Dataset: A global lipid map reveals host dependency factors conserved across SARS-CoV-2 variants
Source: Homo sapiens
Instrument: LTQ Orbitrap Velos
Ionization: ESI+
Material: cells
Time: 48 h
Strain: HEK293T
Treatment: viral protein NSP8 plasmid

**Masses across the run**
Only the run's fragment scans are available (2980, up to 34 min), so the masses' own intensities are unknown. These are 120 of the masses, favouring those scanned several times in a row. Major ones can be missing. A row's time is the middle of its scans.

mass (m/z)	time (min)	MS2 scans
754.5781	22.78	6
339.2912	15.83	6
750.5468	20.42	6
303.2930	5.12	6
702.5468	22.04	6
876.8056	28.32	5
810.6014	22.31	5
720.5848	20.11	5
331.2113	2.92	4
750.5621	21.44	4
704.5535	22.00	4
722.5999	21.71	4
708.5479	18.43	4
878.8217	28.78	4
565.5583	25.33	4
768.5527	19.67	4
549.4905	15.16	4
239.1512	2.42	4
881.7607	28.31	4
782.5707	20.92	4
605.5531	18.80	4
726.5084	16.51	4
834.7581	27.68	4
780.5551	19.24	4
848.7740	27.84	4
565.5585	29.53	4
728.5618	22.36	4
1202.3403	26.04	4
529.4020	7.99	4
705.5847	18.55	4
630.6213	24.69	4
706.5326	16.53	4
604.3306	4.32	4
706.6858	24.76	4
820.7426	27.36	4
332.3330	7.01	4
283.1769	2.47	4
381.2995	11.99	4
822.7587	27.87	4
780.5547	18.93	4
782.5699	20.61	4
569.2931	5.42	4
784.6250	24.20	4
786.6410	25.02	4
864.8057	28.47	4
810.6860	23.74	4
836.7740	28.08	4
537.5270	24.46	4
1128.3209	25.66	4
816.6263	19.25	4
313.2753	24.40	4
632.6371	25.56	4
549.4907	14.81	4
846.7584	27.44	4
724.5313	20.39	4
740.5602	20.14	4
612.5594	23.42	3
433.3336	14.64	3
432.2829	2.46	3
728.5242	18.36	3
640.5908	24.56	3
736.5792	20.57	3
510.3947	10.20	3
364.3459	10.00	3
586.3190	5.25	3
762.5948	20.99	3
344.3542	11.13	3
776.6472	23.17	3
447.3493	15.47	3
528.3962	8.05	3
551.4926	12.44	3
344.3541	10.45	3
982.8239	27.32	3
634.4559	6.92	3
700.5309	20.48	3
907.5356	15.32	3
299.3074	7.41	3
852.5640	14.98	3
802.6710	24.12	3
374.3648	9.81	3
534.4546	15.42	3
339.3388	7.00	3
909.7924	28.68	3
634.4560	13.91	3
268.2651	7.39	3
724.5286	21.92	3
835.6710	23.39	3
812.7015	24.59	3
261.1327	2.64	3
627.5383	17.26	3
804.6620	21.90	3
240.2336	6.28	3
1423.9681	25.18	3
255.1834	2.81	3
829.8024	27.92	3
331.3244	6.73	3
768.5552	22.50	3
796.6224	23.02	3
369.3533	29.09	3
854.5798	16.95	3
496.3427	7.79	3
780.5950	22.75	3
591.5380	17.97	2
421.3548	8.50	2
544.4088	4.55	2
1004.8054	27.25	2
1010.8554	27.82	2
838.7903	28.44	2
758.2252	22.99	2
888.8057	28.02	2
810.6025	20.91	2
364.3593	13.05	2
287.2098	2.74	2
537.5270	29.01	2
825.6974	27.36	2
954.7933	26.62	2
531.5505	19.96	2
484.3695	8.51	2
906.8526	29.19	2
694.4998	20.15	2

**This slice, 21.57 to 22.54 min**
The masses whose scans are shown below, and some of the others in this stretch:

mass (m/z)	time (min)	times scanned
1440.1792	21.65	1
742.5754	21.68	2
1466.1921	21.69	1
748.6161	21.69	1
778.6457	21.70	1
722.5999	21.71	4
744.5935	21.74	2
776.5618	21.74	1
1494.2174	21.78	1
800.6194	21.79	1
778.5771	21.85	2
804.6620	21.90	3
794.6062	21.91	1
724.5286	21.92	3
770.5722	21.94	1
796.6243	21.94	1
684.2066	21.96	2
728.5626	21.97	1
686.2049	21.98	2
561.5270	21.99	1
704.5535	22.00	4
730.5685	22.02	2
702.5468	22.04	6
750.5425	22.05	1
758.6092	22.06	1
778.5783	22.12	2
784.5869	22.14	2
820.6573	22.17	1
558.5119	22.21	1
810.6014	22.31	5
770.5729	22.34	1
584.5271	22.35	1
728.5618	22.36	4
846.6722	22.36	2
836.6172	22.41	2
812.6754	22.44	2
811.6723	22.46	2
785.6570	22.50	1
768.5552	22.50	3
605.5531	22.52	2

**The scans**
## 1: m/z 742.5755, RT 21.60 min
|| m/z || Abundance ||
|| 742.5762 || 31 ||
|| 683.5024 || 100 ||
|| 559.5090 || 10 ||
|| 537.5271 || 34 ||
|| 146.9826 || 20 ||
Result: Ion formula probably C40H82NNaO7P+. Confidence 0.71.
Peak formulas, by exact mass:
742.5762 precursor
683.5024 C37H73NaO7P+ loss of C3H9N
559.5090 C35H68NaO3+
537.5271 C35H69O3+
146.9826 C2H5NaO4P+

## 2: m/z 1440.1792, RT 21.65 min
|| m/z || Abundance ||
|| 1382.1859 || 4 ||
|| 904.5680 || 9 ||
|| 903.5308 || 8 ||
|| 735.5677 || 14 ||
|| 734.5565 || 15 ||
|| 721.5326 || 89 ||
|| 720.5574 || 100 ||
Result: Ion formula probably C80H165N2O14P2+. Another ion of the same compound would help confirm this. Some main peaks are unassigned, so the spectrum may be mixed.

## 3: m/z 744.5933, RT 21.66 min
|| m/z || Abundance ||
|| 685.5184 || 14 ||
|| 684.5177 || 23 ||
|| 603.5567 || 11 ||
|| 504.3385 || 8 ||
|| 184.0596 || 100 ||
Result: Ion formula probably C42H83NO7P+. This scan alone may not settle the call.

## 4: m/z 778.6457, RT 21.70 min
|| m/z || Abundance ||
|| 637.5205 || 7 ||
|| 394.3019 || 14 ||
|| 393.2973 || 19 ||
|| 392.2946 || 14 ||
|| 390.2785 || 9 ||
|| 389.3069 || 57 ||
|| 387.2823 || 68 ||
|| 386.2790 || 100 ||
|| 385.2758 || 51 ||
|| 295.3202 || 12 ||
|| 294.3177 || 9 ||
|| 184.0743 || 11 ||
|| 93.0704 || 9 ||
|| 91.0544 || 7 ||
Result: By mass alone: 93.0704 C7H9+, 91.0544 C7H7+.

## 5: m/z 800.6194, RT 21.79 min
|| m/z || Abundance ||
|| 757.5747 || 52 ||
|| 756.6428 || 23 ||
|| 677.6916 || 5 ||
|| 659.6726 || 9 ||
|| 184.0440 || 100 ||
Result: Ion formula probably C45H87NO8P+. Confidence 0.51.

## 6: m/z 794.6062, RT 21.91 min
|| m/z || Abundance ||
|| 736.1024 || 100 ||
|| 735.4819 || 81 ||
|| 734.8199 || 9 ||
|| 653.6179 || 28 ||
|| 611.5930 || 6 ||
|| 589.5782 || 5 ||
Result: Composition C44H86NNaO7P+; not identified further. This scan alone may not settle the call. Some main peaks are unassigned, so the spectrum may be mixed.

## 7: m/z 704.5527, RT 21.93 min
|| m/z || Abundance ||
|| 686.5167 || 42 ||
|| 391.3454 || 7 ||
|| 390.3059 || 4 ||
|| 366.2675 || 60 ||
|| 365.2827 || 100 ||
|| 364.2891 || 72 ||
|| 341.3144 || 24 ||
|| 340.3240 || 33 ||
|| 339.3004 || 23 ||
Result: Ion formula probably C39H77NO7P+. The selected precursor is its M+2 isotope peak.

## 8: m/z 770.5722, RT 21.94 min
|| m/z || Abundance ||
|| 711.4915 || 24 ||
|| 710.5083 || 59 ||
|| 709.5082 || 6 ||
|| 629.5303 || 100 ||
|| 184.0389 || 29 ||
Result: Ion formula probably C43H81NO8P+.
Peak formulas, by exact mass:
629.5303 C37H74O5P+
184.0389 C4H11NO5P+

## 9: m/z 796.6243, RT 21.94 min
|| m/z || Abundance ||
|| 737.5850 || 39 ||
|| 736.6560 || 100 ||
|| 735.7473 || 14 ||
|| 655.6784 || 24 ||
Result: Ion formula probably C46H87NO7P+. This scan alone may not settle the call. Some main peaks are unassigned, so the spectrum may be mixed.

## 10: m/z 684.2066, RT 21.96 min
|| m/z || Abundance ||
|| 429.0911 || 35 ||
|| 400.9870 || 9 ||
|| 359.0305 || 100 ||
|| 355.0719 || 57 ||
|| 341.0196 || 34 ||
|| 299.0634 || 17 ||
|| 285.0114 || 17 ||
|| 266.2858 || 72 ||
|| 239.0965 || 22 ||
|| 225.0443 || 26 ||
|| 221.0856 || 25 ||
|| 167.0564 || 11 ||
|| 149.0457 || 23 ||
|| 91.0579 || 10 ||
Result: Likely siloxane background ion. Confidence 0.95.

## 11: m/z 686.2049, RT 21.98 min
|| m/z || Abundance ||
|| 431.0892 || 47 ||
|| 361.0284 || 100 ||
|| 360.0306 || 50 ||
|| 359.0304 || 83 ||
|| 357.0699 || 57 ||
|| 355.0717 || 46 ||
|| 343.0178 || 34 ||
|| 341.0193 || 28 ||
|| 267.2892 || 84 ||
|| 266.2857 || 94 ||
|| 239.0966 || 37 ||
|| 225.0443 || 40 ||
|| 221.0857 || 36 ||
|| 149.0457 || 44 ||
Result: Likely siloxane background ion. Confidence 0.95.

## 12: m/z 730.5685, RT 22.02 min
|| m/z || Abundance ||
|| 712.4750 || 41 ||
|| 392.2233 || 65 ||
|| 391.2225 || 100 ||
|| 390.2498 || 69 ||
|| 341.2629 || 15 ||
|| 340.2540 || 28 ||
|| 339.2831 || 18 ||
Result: Ion formula probably C41H79NO7P+. The selected precursor is its M+2 isotope peak.

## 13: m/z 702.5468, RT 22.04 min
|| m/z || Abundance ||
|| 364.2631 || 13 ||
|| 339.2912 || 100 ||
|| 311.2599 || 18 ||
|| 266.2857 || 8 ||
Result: C39H77NO7P+; most likely C39H76NO7P as [M+H]+. No structure assigned. Confidence 0.99.
Peak formulas, by exact mass:
364.2631 C18H39NO4P+
339.2912 C21H39O3+
311.2599 C19H35O3+
266.2857 C18H36N+

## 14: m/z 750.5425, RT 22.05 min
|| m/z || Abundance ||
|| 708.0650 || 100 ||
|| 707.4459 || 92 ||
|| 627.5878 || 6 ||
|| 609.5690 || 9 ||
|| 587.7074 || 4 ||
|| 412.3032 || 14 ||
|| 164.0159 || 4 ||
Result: Ion formula probably C41H78NNaO7P+. Another ion of the same compound would help confirm this. Some main peaks are unassigned, so the spectrum may be mixed.

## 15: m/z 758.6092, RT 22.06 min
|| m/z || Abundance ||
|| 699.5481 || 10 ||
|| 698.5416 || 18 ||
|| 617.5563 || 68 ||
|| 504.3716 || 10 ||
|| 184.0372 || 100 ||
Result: Ion formula probably C43H85NO7P+. This scan alone may not settle the call. Confidence 0.73.
Peak formulas, by exact mass:
184.0372 C4H11NO5P+

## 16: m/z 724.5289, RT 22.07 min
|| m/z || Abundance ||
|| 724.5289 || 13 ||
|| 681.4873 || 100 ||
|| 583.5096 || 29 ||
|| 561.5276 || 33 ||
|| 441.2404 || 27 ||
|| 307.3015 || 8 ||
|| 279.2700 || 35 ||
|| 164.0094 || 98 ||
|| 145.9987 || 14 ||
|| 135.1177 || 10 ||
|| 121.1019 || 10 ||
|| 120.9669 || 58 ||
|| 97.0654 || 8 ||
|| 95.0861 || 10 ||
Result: C39H76NNaO7P+; most likely C39H76NO7P as [M+Na]+. No structure assigned. Confidence 0.95.
Peak formulas, by exact mass:
724.5289 precursor
681.4873 C37H71NaO7P+ loss of C2H5N
583.5096 C37H68NaO3+
561.5276 C37H69O3+
441.2404 C21H39NaO6P+
307.3015 C21H39O+
279.2700 C19H35O+
164.0094 C2H8NNaO4P+
145.9987 C2H6NNaO3P+
135.1177 C10H15+
121.1019 C9H13+
97.0654 C6H9O+
95.0861 C7H11+

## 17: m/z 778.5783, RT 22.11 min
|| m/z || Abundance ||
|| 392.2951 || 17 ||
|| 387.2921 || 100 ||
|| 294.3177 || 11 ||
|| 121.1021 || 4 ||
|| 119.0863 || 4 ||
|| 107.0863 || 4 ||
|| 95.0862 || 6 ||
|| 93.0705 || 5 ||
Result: Composition C45H81NO7P+; not identified further. Confidence 1.00.
Peak formulas, by exact mass:
392.2951 C20H43NO4P+
387.2921 C25H39O3+
294.3177 C20H40N+
121.1021 C9H13+
119.0863 C9H11+
107.0863 C8H11+
95.0862 C7H11+
93.0705 C7H9+

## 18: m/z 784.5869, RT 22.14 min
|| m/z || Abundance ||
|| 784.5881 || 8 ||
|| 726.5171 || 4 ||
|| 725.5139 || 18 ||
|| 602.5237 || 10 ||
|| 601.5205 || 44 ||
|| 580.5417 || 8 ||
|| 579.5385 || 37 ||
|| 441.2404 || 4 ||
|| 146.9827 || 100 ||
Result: Ion formula probably C42H84NNaO8P+. Confidence 0.63.
Peak formulas, by exact mass:
784.5881 precursor
725.5139 C39H75NaO8P+ loss of C3H9N
579.5385 C37H71O4+
441.2404 C21H39NaO6P+
146.9827 C2H5NaO4P+

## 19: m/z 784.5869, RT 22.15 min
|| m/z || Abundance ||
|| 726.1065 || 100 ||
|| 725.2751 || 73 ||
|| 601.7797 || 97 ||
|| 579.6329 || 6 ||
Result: Ion formula probably C42H84NNaO8P+. Some main peaks are unassigned, so the spectrum may be mixed.

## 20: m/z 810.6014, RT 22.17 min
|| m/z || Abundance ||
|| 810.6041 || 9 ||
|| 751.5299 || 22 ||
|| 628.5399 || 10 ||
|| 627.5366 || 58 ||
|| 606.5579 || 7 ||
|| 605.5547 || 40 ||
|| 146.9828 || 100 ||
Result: Composition C44H86NNaO8P+; not identified further. Confidence 0.94.
Peak formulas, by exact mass:
810.6041 precursor
751.5299 C41H77NaO8P+ loss of C3H9N
605.5547 C39H73O4+
146.9828 C2H5NaO4P+

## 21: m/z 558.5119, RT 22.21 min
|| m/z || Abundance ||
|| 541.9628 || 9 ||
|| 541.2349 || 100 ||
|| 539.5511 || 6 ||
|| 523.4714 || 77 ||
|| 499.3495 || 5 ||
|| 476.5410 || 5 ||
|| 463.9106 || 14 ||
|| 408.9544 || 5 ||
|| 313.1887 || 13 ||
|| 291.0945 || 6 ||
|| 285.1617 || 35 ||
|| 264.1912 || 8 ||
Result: Ion formula probably C33H68NO5+. Some main peaks are unassigned, so the spectrum may be mixed.

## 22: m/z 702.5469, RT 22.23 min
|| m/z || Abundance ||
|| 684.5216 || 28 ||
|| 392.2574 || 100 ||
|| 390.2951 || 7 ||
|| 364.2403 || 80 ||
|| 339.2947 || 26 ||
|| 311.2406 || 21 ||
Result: Composition C39H77NO7P+; not identified further. Confidence 0.96. Class: Glycerophospholipids.
Peak formulas, by exact mass:
392.2574 C19H39NO5P+
339.2947 C24H37N+•

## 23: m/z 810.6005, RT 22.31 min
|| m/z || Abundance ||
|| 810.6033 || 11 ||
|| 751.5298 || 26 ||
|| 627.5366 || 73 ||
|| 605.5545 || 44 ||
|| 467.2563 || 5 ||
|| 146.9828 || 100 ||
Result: Ion formula probably C44H86NNaO8P+. This scan alone may not settle the call. Confidence 0.85.
Peak formulas, by exact mass:
810.6033 precursor
751.5298 C41H77NaO8P+ loss of C3H9N
605.5545 C39H73O4+
467.2563 C23H41NaO6P+
146.9828 C2H5NaO4P+

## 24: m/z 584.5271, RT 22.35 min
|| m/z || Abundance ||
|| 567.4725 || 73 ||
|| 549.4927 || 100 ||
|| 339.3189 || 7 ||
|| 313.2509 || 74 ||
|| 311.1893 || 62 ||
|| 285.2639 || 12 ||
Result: Ion formula probably C35H70NO5+.

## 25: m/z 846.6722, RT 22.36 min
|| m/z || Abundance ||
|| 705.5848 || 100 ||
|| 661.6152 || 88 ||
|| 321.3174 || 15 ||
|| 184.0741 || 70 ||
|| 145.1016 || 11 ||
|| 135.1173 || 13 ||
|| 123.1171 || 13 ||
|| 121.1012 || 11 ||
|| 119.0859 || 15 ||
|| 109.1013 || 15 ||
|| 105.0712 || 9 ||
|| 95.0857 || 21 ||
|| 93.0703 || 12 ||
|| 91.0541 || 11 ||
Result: By mass alone: 145.1016 C11H13+, 135.1173 C10H15+, 123.1171 C9H15+, 119.0859 C9H11+, 109.1013 C8H13+, 95.0857 C7H11+, 93.0703 C7H9+.

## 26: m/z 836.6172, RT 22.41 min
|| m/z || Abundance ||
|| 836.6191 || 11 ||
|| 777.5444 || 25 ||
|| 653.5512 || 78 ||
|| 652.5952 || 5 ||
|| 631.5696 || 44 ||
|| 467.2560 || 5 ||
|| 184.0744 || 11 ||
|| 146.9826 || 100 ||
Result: C46H88NNaO8P+; most likely C46H88NO8P as [M+Na]+. No structure assigned. Confidence 0.76. Class: Glycerophospholipids. This scan alone may not settle the call.
Peak formulas, by exact mass:
836.6191 precursor
777.5444 C43H79NaO8P+ loss of C3H9N
467.2560 C23H41NaO6P+
146.9826 C2H5NaO4P+

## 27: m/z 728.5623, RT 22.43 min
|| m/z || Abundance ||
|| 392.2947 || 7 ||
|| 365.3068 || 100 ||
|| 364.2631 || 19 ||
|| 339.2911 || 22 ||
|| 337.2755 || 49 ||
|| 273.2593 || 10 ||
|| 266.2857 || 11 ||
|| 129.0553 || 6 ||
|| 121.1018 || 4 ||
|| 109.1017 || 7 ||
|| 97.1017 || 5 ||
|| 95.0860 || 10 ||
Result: C41H79NO7P+; most likely C41H78NO7P as [M+H]+. No structure assigned. Confidence 1.00.
Peak formulas, by exact mass:
392.2947 C20H43NO4P+
365.3068 C23H41O3+
364.2631 C18H39NO4P+
339.2911 C21H39O3+
337.2755 C21H37O3+
273.2593 C20H33+
266.2857 C18H36N+
129.0553 C6H9O3+
121.1018 C9H13+
109.1017 C8H13+
97.1017 C7H13+
95.0860 C7H11+

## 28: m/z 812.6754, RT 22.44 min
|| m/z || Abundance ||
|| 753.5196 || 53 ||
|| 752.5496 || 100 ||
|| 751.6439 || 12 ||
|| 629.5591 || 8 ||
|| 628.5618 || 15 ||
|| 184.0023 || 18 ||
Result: Ion formula probably C47H92N2O6P+. The selected precursor is its M+1 isotope peak.

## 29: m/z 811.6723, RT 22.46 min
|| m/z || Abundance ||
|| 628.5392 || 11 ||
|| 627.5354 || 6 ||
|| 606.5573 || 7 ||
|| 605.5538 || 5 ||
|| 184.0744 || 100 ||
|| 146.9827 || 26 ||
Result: Lipid SM 42:3;O2 (C47H91N2O6P, [M+H]+); chains and positions are not fixed. Confidence 0.97.
Peak formulas, by exact mass:
184.0744 C5H15NO4P+

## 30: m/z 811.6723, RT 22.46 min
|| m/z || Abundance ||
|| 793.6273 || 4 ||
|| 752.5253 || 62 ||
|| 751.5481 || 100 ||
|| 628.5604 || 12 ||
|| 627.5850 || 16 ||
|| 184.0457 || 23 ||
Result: Ion formula probably C47H92N2O6P+. This scan alone may not settle the call. Some main peaks are unassigned, so the spectrum may be mixed.

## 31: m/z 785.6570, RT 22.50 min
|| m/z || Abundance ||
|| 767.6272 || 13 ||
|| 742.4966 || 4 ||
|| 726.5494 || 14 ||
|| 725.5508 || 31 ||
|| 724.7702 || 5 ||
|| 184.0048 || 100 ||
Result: Ion formula probably C45H90N2O6P+.

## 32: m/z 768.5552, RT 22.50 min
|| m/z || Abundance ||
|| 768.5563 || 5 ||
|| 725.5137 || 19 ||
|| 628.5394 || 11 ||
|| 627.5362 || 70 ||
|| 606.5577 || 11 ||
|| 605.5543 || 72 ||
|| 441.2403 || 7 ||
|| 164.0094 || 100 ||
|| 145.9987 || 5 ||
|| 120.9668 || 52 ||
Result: Lipid PE 36:1 (C41H80NO8P, [M+Na]+); chains and positions are not fixed. Confidence 0.97.
Peak formulas, by exact mass:
768.5563 precursor
725.5137 C39H75NaO8P+ loss of C2H5N
627.5362 C39H72NaO4+
605.5543 C39H73O4+
441.2403 C21H39NaO6P+
164.0094 C2H8NNaO4P+
145.9987 C2H6NNaO3P+

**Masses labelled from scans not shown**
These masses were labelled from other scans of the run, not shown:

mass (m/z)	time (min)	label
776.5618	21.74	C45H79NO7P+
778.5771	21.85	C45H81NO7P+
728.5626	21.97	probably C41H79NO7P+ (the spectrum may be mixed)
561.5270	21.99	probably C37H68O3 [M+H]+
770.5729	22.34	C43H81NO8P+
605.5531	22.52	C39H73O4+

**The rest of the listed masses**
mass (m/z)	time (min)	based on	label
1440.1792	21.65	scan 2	tentatively C80H165N2O14P2+ (the spectrum may be mixed)
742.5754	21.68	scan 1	tentatively C40H82NNaO7P+
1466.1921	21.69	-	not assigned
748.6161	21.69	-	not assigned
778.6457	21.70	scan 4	not assigned
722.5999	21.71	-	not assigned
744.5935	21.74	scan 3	tentatively C42H83NO7P+
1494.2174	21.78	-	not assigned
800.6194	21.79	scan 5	tentatively C45H87NO8P+
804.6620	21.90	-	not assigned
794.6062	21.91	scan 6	probably C44H86NNaO7P+ (the spectrum may be mixed)
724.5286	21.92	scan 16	probably C39H76NO7P [M+Na]+
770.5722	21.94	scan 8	tentatively C43H81NO8P+
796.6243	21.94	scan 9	tentatively C46H87NO7P+ (the spectrum may be mixed)
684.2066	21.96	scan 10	probably a siloxane background ion
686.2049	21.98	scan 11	probably a siloxane background ion
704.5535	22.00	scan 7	perhaps an isotope peak of C39H77NO7P+
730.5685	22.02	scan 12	perhaps an isotope peak of C41H79NO7P+
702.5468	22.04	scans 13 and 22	probably C39H76NO7P [M+H]+
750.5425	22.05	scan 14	tentatively C41H78NNaO7P+ (the spectrum may be mixed)
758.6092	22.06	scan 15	tentatively C43H85NO7P+
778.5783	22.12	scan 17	C45H81NO7P+
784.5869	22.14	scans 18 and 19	tentatively C42H84NNaO8P+
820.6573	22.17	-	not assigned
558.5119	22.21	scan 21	tentatively C33H68NO5+ (the spectrum may be mixed)
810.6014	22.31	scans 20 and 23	C44H86NNaO8P+
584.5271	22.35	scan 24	tentatively C35H70NO5+
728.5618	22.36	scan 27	probably C41H78NO7P [M+H]+
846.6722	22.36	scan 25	not assigned
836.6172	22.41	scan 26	probably C46H88NO8P [M+Na]+
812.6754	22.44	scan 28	perhaps an isotope peak of C47H92N2O6P+
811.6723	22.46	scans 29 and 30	SM 42:3;O2, C47H91N2O6P [M+H]+
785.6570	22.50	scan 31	tentatively C45H90N2O6P+
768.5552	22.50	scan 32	PE 36:1, C41H80NO8P [M+Na]+